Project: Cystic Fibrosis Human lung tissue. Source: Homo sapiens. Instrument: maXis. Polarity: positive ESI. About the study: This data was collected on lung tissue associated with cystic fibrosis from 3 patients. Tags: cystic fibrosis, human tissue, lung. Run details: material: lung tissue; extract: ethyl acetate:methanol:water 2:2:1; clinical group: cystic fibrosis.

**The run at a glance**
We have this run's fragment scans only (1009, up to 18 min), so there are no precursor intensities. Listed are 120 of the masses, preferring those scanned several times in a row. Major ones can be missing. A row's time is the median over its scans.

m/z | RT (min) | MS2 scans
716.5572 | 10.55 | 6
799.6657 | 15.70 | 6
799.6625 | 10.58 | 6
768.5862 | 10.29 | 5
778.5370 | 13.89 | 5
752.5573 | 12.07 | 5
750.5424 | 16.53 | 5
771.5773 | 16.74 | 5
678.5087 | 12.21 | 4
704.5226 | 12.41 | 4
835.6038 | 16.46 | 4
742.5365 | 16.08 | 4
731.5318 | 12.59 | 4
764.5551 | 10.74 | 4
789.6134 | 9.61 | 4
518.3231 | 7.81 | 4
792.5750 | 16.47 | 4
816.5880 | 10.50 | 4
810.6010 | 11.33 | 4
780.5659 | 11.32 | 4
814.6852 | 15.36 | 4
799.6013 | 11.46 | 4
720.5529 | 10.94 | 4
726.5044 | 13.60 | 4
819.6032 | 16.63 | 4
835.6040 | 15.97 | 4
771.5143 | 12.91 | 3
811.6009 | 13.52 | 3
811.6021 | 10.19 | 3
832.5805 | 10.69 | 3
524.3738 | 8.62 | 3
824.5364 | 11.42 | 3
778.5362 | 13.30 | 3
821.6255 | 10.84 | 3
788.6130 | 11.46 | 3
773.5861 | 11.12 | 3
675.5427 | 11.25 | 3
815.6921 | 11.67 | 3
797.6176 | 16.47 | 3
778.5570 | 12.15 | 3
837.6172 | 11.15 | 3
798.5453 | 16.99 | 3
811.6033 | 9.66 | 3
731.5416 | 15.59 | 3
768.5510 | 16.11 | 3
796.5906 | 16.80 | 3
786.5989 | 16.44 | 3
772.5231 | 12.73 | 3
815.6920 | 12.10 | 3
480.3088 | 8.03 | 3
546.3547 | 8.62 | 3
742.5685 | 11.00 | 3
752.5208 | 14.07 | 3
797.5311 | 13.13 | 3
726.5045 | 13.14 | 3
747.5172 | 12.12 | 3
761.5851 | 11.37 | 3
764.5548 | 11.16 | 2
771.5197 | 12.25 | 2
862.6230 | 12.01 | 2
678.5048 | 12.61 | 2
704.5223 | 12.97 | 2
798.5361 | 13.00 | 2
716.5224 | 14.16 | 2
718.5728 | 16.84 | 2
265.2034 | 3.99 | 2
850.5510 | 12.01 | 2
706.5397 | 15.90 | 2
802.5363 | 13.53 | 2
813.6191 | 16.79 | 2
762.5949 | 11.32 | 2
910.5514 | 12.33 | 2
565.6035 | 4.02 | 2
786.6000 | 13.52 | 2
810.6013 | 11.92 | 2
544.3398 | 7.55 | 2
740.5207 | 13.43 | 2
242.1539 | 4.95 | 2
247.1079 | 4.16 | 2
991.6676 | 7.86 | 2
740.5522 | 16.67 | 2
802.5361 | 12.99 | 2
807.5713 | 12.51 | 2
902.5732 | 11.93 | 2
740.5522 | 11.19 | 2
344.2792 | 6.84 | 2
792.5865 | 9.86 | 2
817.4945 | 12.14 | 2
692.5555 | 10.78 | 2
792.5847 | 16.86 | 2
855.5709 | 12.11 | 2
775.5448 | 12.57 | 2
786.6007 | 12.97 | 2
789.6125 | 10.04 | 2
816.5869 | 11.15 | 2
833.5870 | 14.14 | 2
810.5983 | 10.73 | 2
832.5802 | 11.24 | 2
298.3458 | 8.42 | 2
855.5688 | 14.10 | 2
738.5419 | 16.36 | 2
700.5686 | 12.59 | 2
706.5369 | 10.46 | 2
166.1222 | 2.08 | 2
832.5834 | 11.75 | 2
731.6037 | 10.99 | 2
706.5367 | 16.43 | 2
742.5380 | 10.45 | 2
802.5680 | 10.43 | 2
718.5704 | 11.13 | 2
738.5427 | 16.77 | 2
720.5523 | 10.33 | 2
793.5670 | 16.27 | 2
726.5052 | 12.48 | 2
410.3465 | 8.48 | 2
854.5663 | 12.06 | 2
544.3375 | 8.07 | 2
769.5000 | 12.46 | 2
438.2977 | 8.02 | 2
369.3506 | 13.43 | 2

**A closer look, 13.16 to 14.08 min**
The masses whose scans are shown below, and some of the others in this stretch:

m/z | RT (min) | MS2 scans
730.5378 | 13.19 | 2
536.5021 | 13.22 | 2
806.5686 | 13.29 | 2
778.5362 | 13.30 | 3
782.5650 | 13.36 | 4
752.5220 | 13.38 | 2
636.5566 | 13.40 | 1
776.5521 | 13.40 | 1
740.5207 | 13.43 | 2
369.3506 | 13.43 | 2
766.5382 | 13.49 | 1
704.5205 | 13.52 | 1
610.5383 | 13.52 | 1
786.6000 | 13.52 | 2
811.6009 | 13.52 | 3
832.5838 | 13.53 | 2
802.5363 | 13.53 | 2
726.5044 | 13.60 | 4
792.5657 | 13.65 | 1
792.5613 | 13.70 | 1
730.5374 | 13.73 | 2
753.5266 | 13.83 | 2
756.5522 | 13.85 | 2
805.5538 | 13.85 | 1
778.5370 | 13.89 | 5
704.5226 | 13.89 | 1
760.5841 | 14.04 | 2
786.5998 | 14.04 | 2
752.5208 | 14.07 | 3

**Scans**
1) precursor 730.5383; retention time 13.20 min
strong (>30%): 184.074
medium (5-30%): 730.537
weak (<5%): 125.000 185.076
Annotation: [M+H]+ of PC 32:2, C40H76NO8P (rule-based lipid annotation).

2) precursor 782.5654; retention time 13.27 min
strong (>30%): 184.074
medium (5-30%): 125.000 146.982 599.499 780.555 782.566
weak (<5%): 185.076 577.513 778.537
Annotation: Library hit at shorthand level: PC 34:1 | C42H82NO8P | [M+Na]+. Only the total of carbons and double bonds is known. Compound class: phosphatidylcholine.

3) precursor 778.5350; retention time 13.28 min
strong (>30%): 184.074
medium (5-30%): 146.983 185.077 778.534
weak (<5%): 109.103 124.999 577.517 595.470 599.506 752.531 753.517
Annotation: Lipid PC 36:6 (C44H76NO8P, [M+H]+); chains and positions are not fixed. Confidence 0.95.

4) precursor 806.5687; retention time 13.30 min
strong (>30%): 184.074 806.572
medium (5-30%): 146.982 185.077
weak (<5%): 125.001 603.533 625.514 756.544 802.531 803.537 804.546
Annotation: Ion C46H81NO8P+, likely [M+H]+ of C46H80NO8P; structure open. Confidence 0.90.

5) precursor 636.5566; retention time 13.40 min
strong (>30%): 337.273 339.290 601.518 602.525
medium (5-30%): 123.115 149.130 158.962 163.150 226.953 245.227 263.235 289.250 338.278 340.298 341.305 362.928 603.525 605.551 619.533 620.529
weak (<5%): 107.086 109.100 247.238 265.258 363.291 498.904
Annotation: Composition C39H74NO5+; not identified further. Confidence 1.00. Class: Glycerolipids.
Peaks:
  107.086: C8H11+
  109.100: C8H13+
  245.227: C18H29+
  337.273: C21H37O3+
  339.290: C21H39O3+
  340.298: C24H38N+
  341.305: C21H41O3+
  601.518: C39H69O4+ loss of H2O + NH3
  602.525: C39H70O4+•
  619.533: C39H71O5+ loss of NH3
  620.529: C38H70NO5+ loss of CH4

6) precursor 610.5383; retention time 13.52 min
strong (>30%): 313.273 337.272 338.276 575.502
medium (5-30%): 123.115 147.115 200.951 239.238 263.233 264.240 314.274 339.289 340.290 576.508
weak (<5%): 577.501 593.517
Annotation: Fragments are those of a diacylglycerol. Mass fits DG 16:0_18:2, C37H68O5, as [M+NH4]+.
Peaks:
  239.238: C16H31O+
  313.273: C19H37O3+
  337.272: C21H37O3+
  339.289: C21H39O3+
  575.502: C37H67O4+ loss of H2O + NH3
  593.517: C37H69O5+ loss of NH3

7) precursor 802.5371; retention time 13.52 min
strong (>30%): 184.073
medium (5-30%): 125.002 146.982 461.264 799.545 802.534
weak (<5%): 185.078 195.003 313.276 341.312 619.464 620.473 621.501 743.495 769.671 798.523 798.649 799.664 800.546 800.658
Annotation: Ion C46H77NO8P+, likely [M+H]+ of C46H76NO8P; structure open. Confidence 1.00. Class: Glycerophospholipids.
Peaks:
  461.264: C23H42O7P+
  802.534: C46H77NO8P+ precursor

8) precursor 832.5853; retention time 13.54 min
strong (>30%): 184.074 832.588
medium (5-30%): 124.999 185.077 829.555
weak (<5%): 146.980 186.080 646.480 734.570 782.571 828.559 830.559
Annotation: Ion C48H83NO8P+, likely [M+H]+ of C48H82NO8P; structure open. Confidence 0.97. Class: Glycerophospholipids.

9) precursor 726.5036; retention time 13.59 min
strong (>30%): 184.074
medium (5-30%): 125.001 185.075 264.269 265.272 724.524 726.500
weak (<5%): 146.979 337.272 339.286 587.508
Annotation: Composition C38H74NNaO8P+; not identified further. Another ion of the same compound would help confirm this. Confidence 0.93.
Peaks:
  264.269: C18H34N+
  339.286: C19H40NaO3+
  726.500: C38H74NNaO8P+ precursor

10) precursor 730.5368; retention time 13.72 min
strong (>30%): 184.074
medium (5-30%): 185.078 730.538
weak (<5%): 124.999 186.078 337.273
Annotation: PC 32:2, C40H76NO8P, [M+H]+; phosphatidylcholine by its class-specific fragments.

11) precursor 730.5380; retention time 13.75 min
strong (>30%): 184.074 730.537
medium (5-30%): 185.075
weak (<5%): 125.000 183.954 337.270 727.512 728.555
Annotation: phosphatidylcholine; PC 32:2; C40H76NO8P; [M+H]+.

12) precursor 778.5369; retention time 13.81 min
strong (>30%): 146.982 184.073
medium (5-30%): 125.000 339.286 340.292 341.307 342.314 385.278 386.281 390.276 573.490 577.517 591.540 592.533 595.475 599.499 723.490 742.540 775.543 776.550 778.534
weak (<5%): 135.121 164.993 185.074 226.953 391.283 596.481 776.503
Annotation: Composition C42H78NNaO8P+; not identified further. Confidence 0.97. Class: Glycerophospholipids. Another ion of the same compound would help confirm this.
Peaks:
  164.993: C2H7NaO5P+
  339.286: C19H40NaO3+
  592.533: C37H70NO4+
  595.475: C39H63O4+
  778.534: C42H78NNaO8P+ precursor

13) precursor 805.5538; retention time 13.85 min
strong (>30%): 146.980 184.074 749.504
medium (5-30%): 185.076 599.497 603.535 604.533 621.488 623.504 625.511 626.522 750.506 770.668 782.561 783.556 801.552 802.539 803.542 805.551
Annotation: Tentatively the lipid PC 38:7 (C46H78NO8P, [M+H]+). The selected precursor is its M+1 isotope peak. Confidence 0.66.

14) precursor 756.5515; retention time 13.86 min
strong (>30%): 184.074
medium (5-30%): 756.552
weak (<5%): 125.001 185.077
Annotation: PC 34:3, C42H78NO8P, [M+H]+; phosphatidylcholine by its class-specific fragments.

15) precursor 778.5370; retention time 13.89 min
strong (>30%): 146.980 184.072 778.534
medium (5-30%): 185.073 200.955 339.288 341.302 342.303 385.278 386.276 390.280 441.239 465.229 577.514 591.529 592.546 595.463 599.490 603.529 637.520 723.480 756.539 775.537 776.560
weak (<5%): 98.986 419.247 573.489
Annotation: Composition C42H78NNaO8P+; not identified further. Confidence 0.97. Class: Glycerophospholipids. Another ion of the same compound would help confirm this.
Peaks:
  200.955: C4H3NaO6P+
  390.280: C27H36NO+
  723.480: C38H71NNaO8P+•
  778.534: C42H78NNaO8P+ precursor

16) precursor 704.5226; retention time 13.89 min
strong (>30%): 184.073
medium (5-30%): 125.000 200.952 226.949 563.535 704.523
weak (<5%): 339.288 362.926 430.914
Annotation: [M+H]+ of PC 30:1, C38H74NO8P (rule-based lipid annotation).
Peaks:
  339.288: C21H39O3+
  704.523: C38H75NO8P+ precursor

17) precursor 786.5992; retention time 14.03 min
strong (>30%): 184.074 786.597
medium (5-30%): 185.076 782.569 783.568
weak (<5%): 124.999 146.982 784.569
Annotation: Composition C44H85NO8P+; not identified further. Confidence 1.00. Class: Glycerophospholipids.

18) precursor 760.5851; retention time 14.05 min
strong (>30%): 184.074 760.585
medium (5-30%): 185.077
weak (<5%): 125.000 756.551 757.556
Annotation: phosphatidylcholine; PC 34:1; C42H82NO8P; [M+H]+.

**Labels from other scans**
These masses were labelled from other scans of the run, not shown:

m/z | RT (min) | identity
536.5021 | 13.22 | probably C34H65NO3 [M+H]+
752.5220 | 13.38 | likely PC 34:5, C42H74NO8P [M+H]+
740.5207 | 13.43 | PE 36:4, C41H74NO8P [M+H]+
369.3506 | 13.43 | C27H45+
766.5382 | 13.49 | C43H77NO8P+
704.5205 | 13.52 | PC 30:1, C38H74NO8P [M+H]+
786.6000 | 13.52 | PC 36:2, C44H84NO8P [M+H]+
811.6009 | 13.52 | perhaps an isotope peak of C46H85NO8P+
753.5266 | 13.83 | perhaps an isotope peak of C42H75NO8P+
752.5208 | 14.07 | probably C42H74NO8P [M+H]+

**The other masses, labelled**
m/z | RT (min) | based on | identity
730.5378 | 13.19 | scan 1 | PC 32:2, C40H76NO8P [M+H]+
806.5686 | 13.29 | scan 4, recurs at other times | probably C46H80NO8P [M+H]+ (perhaps background, or a peak's tail)
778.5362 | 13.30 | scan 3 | PC 36:6, C44H76NO8P [M+H]+
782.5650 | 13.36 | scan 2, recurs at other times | putatively PC 34:1, C42H82NO8P [M+Na]+ (perhaps background, or a peak's tail)
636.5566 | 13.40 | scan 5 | C39H74NO5+
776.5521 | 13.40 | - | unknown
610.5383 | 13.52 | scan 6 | DG 16:0_18:2, C37H68O5 [M+NH4]+
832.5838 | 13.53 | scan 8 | probably C48H82NO8P [M+H]+
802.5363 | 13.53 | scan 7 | probably C46H76NO8P [M+H]+
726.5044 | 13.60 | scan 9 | probably C38H74NNaO8P+
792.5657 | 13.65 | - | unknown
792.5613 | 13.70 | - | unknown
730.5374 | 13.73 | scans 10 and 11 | PC 32:2, C40H76NO8P [M+H]+
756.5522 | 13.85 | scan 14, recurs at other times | PC 34:3, C42H78NO8P [M+H]+ (perhaps background, or a peak's tail)
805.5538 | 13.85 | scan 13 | perhaps an isotope peak of C46H79NO8P+
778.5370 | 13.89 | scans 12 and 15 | probably C42H78NNaO8P+
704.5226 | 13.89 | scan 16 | PC 30:1, C38H74NO8P [M+H]+
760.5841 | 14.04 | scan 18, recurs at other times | PC 34:1, C42H82NO8P [M+H]+ (perhaps background, or a peak's tail)
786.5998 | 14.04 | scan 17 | C44H85NO8P+